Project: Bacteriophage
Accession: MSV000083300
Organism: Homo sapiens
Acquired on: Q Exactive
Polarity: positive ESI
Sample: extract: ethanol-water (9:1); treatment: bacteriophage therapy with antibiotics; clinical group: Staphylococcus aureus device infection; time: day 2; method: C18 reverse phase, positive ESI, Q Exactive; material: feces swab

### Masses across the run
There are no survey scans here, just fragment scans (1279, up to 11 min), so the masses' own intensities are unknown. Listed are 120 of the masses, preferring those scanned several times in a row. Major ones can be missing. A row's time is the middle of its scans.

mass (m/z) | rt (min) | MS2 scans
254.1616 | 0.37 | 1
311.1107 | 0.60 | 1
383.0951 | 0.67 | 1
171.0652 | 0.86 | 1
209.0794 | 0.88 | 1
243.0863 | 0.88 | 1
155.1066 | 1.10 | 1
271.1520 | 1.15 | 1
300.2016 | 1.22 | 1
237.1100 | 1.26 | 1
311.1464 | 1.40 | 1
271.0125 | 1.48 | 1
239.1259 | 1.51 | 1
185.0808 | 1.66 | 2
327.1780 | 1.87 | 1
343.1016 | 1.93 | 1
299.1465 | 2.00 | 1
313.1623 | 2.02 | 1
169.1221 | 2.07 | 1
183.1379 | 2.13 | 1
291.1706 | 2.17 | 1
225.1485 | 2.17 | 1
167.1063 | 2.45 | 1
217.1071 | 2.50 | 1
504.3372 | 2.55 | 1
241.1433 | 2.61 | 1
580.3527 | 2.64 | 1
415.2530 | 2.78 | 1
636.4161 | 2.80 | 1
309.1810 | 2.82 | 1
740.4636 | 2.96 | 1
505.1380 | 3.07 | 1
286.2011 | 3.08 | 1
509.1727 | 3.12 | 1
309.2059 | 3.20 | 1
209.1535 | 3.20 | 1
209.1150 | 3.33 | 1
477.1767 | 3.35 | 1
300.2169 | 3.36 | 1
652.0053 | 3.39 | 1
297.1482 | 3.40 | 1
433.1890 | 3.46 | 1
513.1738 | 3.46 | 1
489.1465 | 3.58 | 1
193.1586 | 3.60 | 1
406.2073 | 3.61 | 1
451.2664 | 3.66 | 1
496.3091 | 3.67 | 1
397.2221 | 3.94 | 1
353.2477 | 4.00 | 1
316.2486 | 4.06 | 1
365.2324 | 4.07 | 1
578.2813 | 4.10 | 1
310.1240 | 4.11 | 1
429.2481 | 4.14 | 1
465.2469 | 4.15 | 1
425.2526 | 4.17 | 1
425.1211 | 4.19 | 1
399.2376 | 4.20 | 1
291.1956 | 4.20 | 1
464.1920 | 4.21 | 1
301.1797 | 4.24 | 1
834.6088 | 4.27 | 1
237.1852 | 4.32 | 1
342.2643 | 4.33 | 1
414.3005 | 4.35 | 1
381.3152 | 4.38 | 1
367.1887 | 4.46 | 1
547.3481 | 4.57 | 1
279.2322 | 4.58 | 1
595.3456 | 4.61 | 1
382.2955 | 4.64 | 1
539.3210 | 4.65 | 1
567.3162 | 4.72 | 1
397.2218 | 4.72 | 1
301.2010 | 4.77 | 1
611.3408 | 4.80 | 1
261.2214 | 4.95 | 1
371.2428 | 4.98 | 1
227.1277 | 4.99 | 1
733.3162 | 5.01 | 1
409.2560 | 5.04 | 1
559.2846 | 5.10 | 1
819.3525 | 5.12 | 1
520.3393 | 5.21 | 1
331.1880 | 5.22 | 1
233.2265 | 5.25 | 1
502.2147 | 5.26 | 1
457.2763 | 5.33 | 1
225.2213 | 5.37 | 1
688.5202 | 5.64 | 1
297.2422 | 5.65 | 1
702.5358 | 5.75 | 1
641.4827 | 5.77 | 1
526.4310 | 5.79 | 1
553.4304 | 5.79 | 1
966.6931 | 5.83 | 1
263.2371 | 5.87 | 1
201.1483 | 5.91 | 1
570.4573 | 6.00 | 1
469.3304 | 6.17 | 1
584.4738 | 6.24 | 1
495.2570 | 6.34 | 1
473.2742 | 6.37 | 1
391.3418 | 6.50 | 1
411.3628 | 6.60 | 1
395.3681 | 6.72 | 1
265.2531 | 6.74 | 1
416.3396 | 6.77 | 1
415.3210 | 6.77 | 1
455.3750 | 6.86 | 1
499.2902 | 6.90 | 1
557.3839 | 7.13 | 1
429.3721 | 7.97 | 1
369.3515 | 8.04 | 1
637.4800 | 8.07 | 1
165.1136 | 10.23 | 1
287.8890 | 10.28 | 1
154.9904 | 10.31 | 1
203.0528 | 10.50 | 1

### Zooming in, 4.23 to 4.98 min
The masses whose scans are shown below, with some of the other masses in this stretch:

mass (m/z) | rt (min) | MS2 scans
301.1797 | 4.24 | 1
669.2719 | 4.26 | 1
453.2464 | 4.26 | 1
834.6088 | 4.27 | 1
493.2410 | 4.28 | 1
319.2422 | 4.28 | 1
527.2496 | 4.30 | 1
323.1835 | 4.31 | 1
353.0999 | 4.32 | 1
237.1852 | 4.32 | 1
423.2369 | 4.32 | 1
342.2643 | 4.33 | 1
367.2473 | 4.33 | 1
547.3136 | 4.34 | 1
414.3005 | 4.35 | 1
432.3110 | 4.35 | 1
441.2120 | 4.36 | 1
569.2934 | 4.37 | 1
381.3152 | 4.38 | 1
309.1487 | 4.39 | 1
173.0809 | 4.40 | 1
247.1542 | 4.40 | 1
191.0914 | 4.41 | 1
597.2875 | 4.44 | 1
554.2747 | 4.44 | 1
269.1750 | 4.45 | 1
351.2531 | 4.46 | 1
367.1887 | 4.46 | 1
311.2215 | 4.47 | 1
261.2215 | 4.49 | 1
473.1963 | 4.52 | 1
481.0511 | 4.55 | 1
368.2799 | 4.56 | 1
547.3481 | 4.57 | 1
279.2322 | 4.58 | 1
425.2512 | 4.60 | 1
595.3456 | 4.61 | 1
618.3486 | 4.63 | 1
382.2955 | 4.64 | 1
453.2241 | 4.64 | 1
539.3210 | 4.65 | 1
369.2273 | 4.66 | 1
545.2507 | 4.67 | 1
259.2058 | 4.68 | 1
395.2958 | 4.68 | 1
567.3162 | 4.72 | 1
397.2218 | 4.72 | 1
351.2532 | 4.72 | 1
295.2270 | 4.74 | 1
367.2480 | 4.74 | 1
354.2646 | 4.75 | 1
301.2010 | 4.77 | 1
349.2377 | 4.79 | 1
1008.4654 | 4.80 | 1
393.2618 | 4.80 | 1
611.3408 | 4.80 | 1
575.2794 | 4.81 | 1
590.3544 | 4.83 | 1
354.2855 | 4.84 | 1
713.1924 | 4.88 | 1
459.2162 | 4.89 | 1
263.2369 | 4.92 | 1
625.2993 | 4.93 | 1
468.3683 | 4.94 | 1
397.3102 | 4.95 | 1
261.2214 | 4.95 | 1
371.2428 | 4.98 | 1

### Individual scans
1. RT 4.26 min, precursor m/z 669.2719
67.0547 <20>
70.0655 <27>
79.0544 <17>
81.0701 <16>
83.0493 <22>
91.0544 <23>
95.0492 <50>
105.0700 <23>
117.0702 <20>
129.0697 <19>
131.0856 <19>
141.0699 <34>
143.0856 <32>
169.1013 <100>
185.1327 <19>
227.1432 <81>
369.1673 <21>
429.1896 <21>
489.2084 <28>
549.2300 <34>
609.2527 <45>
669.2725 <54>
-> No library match. Ranked ion formulas (unconfirmed): C27H45N2O17+, score 0.63. Mass differences fit C2H4O2 to 609.2527, C6H12O6 to 489.2084. By mass alone: 169.1013 C13H13+, 143.0856 C11H11+, 141.0699 C11H9+, 95.0492 C6H7O+, 70.0655 C4H8N+.

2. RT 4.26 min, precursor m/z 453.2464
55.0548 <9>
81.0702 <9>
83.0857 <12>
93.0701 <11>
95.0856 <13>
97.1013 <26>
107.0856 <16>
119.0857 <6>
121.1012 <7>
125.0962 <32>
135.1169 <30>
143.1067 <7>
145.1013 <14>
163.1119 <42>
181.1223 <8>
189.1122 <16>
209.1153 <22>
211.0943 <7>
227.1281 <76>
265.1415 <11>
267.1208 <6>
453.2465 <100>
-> Possibly a dimer of the ion at 227.1281. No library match. Ranked ion formulas (unconfirmed): C22H38NaO8+, score 0.24. By mass alone: 163.1119 C11H15O+, 135.1169 C10H15+, 125.0962 C8H13O+, 107.0856 C8H11+, 97.1013 C7H13+.

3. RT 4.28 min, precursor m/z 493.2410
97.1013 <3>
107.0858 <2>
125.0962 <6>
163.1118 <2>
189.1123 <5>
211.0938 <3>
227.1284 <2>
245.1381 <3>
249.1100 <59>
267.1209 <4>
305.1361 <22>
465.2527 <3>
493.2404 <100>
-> Assigned ions: 305.1361 C15H22NaO5+, 249.1100 C12H18NaO4+, 125.0962 C8H13O+. C24H38NaO9+; most likely C24H38O9 as [M+Na]+. No structure assigned. Confidence 0.71.

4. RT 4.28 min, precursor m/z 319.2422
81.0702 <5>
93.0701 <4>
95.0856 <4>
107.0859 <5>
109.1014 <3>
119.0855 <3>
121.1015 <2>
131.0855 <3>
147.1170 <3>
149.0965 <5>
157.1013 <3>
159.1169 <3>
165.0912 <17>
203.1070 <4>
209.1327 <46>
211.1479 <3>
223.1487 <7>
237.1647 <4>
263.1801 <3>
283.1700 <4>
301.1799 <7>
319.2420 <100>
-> Tentative composition C24H31+. This ion alone may not settle the call. Confidence 0.61.

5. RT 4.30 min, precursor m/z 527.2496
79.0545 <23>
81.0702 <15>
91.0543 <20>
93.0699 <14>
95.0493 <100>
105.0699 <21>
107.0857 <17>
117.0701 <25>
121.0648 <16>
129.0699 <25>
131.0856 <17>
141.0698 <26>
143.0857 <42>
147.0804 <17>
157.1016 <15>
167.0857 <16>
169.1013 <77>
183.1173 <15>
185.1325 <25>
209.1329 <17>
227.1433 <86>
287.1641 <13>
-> C26H39O11+; most likely C26H38O11 as [M+H]+. No structure assigned. Confidence 0.89.

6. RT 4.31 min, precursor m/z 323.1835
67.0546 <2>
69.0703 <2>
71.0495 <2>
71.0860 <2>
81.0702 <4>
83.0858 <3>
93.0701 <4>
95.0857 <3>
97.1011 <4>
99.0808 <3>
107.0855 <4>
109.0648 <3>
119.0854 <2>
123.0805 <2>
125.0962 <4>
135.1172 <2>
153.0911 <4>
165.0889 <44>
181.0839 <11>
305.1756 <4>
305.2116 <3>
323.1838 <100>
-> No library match. Ranked ion formulas (unconfirmed): C16H28NaO5+, score 0.25. By mass alone: 125.0962 C8H13O+, 107.0855 C8H11+, 97.1011 C7H13+, 93.0701 C7H9+, 81.0702 C6H9+.

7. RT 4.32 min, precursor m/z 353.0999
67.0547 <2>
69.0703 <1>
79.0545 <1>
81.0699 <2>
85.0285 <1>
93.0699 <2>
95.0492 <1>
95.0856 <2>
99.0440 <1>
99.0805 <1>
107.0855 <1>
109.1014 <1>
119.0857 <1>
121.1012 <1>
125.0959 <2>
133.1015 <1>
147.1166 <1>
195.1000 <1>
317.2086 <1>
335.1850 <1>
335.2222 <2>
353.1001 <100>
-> Tentative composition C18H18NaO6+. Confidence 0.60.

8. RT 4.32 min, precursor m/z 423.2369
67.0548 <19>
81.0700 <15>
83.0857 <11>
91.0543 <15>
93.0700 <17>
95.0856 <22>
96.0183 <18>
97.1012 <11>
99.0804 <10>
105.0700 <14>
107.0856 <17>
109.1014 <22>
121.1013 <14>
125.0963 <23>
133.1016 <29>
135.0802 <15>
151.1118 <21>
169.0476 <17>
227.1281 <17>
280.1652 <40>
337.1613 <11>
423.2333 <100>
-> C21H36NaO7+; most likely C21H36O7 as [M+Na]+. No structure assigned. This scan alone may not settle the call. Confidence 0.74.

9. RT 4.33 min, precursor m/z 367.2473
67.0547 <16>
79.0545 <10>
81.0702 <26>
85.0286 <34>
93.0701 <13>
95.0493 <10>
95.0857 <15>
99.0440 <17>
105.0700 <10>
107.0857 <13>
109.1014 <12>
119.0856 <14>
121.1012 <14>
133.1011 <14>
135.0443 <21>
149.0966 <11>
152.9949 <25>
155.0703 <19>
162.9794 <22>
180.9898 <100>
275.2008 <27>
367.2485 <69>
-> C21H35O5+; most likely C21H34O5 as [M+H]+. No structure assigned. Confidence 0.79.

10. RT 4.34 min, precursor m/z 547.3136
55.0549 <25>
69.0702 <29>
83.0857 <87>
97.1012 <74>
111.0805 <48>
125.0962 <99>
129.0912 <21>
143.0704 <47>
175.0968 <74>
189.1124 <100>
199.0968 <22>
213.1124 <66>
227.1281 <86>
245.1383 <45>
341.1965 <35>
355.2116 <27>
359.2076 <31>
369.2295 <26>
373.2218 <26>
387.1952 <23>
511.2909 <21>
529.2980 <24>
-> Tentative composition C27H47O11+.

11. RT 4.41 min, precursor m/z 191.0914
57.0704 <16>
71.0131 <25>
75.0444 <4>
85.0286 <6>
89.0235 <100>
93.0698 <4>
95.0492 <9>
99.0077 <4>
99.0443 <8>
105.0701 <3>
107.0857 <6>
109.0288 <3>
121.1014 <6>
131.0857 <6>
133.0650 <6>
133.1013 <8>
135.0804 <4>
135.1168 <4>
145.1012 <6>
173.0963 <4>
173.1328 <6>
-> Fragment formulas: 89.0235 C3H5O3+, 71.0131 C3H3O2+, 57.0704 C4H9+. C8H15O5+; most likely C8H14O5 as [M+H]+. No structure assigned. Confidence 0.97.

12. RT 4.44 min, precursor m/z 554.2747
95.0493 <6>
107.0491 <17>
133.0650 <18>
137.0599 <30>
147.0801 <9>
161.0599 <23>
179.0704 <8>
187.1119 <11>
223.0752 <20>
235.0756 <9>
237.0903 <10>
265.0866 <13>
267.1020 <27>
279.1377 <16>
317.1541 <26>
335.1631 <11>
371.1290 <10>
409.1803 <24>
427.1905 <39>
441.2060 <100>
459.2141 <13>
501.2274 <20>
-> C31H40NO8+; most likely C31H36O8 as [M+NH4]+. No structure assigned. Confidence 0.92.

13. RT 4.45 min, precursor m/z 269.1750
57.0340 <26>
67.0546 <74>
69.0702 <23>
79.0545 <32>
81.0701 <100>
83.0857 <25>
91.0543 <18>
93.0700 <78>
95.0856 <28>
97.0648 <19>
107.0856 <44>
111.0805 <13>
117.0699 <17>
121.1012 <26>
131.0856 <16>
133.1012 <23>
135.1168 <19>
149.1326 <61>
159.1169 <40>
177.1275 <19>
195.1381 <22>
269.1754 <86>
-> Peaks explained: 93.0700 C7H9+, 81.0701 C6H9+, 67.0546 C5H7+. Composition C15H25O4+; not identified further. Confidence 1.00.

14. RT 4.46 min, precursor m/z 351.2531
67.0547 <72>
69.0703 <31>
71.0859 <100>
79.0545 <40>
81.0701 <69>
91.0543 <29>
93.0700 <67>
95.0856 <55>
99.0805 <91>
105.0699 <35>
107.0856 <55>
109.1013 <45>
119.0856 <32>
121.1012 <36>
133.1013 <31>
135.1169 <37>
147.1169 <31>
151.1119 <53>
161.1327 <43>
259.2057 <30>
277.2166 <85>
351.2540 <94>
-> Assigned ions: 277.2166 C18H29O2+, 99.0805 C6H11O+, 71.0859 C5H11+, 67.0547 C5H7+. Composition C21H35O4+; not identified further. Confidence 1.00.

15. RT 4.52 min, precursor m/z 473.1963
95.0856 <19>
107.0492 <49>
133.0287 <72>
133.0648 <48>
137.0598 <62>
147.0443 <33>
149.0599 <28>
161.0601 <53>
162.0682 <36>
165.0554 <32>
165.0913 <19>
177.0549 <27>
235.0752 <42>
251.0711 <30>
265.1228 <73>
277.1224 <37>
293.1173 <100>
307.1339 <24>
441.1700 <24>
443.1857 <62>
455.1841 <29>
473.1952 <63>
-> Tentative composition C29H29O6+. Confidence 0.85.

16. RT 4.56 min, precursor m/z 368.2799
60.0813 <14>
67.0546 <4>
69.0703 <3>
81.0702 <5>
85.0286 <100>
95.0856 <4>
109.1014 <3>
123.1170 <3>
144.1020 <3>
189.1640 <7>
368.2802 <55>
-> Peaks explained: 189.1640 C14H21+, 95.0856 C7H11+, 85.0286 C4H5O2+, 81.0702 C6H9+, 60.0813 C3H10N+. acylcarnitine; CAR 14:2; C21H37NO4; [M+H]+. The chain is known only by its carbons and double bonds.

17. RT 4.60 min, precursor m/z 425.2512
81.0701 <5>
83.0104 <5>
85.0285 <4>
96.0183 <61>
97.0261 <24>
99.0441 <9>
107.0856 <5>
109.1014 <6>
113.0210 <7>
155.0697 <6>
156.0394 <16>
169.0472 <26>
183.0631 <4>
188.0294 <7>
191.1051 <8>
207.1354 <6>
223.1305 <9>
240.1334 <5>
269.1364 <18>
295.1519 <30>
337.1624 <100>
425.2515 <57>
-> C21H38NaO7+; most likely C21H38O7 as [M+Na]+. No structure assigned. Confidence 0.91.

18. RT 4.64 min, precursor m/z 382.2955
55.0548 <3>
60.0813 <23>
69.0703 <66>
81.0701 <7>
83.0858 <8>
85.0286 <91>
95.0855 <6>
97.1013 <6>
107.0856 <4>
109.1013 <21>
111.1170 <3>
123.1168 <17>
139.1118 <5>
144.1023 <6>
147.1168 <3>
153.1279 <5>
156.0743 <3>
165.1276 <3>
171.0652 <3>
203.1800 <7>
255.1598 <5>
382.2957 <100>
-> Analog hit: CAR 18:2 | [M+H]+ | delta -42.0470 | -C3H6. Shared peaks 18, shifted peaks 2. So [M+H]+ of C22H39NO4. Suggests C3H6 fewer (shorter chain). The link is tentative.

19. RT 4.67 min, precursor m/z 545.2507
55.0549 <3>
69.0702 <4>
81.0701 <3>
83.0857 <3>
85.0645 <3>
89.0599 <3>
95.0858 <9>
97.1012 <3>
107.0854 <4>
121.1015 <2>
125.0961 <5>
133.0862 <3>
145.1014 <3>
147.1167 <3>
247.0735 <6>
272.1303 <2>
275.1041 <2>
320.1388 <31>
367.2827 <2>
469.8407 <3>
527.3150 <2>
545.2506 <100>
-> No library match. Ranked ion formulas (unconfirmed): C31H38NaO7+, score 0.32. By mass alone: 147.1167 C11H15+, 125.0961 C8H13O+, 107.0854 C8H11+, 95.0858 C7H11+, 69.0702 C5H9+.

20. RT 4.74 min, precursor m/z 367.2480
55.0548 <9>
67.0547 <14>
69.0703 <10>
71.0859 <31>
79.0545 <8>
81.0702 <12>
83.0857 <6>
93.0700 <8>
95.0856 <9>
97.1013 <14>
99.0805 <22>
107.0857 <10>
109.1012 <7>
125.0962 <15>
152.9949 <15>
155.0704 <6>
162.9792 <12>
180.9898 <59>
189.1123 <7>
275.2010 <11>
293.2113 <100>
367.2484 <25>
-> Composition C21H35O5+; not identified further. Confidence 0.96.

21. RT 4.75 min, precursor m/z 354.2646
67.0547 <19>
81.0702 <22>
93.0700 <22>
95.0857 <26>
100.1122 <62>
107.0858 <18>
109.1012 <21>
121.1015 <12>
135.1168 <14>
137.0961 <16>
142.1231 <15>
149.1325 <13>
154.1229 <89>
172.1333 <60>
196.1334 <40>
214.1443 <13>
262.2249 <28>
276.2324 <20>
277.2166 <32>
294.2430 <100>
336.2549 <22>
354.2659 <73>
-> Peaks explained: 294.2430 C18H32NO2+, 277.2166 C18H29O2+, 196.1334 C11H18NO2+, 172.1333 C9H18NO2+, 154.1229 C9H16NO+, 100.1122 C6H14N+. Composition C20H36NO4+; not identified further. Confidence 0.98.

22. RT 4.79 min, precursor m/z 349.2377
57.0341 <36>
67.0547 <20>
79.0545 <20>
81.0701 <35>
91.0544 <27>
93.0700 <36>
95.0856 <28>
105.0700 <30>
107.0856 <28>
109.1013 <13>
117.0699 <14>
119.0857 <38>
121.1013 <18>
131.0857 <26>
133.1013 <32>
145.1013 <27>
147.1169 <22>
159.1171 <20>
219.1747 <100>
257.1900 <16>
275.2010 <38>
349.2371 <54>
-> Composition C21H33O4+; not identified further. Confidence 0.98.

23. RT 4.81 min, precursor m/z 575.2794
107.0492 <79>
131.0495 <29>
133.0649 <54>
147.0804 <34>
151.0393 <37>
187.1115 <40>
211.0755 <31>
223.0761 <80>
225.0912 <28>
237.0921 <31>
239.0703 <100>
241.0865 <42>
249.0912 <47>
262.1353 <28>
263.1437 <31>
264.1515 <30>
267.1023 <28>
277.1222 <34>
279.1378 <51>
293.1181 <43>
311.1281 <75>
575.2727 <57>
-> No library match. Ranked ion formulas (unconfirmed): C38H39O5+, score 0.85; C26H43N2O12+, score 0.09. If C38H39O5+: assigned ions: 311.1281 C19H19O4+, 239.0703 C15H11O3+, 223.0761 C15H11O2+, 107.0492 C7H7O+.

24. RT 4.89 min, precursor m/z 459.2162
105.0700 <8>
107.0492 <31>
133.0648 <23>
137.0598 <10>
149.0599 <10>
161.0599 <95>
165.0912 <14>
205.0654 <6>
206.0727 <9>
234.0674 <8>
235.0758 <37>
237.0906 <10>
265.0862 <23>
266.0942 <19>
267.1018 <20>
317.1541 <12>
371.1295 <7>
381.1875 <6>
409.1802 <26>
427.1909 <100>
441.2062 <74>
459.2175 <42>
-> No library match. Ranked ion formulas (unconfirmed): C29H31O5+, score 0.81; C21H35N2O7S+, score 0.15. If C29H31O5+: assigned product ions: 441.2062 C29H29O4+, 427.1909 C28H27O4+, 409.1802 C28H25O3+, 235.0758 C16H11O2+, 161.0599 C10H9O2+, 107.0492 C7H7O+. Mass differences fit H2O to 441.2062, CH4O to 427.1909.

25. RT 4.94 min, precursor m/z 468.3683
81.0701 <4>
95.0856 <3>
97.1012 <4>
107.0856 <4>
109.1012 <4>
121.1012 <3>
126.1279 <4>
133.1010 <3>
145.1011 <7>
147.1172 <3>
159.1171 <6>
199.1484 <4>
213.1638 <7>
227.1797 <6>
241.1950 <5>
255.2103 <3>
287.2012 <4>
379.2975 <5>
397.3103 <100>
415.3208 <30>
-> trihydroxycholestanoic acid, C27H46O5, [M+NH4]+, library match (level 2). SMILES CC12C(O)CC3C(C(O)CC4CC(O)CCC43C)C1CCC2C(C)CCCC(C)C(=O)O A positional isomer or stereoisomer could give the same spectrum.

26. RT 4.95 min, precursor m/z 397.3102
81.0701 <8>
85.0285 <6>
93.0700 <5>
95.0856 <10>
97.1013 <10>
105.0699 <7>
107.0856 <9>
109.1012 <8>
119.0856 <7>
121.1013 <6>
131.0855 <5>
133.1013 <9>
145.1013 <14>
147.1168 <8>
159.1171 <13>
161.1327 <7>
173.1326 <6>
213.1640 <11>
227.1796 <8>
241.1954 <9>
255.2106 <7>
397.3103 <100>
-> Composition C27H41O2+; not identified further. Confidence 1.00.

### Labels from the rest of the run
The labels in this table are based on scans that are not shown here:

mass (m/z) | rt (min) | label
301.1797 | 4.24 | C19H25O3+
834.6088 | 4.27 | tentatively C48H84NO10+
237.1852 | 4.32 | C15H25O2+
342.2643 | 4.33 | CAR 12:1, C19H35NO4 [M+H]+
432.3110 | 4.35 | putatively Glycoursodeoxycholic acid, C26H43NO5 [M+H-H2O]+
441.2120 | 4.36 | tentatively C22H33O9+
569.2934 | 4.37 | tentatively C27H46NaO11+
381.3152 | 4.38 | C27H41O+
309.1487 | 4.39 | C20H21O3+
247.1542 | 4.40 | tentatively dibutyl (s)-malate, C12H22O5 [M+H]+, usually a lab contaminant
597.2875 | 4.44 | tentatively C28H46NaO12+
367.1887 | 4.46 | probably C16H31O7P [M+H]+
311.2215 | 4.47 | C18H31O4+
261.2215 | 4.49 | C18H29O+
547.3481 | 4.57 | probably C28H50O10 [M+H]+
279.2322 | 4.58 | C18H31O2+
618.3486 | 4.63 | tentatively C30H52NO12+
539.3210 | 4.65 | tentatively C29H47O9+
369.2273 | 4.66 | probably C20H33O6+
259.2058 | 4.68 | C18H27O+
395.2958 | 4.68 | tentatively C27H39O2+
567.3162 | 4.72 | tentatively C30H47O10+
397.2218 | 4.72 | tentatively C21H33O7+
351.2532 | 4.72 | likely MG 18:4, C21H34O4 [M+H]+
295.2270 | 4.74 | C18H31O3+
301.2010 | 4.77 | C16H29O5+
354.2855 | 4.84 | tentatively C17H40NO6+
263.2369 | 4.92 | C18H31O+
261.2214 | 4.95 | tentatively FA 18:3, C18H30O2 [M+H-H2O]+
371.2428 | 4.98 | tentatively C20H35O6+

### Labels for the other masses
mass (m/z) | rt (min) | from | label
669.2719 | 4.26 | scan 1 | unknown
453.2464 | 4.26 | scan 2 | unknown
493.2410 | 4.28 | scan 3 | probably C24H38O9 [M+Na]+
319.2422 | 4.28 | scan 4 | tentatively C24H31+
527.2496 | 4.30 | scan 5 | probably C26H38O11 [M+H]+
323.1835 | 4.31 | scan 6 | unknown
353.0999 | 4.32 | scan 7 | tentatively C18H18NaO6+
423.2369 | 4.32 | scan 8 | probably C21H36O7 [M+Na]+
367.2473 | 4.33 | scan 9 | probably C21H34O5 [M+H]+
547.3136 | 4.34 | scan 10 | tentatively C27H47O11+
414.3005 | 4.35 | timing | probably [M+H-2H2O]+ of the molecule that gives 432.3110 (putatively Glycoursodeoxycholic acid)
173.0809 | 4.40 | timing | probably [M+H-H2O]+ of the molecule that gives 191.0914 (C8H14O5)
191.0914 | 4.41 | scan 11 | probably C8H14O5 [M+H]+
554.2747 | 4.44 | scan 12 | probably C31H36O8 [M+NH4]+
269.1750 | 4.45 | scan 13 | C15H25O4+
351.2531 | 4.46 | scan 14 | C21H35O4+
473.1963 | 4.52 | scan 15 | tentatively C29H29O6+
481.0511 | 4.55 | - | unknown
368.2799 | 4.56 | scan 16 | CAR 14:2, C21H37NO4 [M+H]+
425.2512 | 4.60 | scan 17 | probably C21H38O7 [M+Na]+
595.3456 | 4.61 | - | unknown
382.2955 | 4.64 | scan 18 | probably C22H39NO4 [M+H]+
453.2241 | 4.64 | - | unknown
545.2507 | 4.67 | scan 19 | unknown
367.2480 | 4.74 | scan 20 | C21H35O5+
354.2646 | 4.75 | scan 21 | C20H36NO4+
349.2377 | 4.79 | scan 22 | C21H33O4+
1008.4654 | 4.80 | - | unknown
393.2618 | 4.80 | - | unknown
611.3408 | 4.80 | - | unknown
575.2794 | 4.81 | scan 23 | unknown
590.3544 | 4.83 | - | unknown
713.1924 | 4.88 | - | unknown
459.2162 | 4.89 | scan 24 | unknown
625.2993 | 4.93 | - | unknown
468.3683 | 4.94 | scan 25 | putatively trihydroxycholestanoic acid, C27H46O5 [M+NH4]+
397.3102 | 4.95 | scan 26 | C27H41O2+

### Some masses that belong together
- At 4.35 min, 2 masses probably come from one molecule, putatively Glycoursodeoxycholic acid (C26H43NO5): 432.3110 [M+H-H2O]+ and 414.3005 [M+H-2H2O]+.
- At 4.41 min, 2 masses probably come from one molecule, C8H14O5: 191.0914 [M+H]+ and 173.0809 [M+H-H2O]+.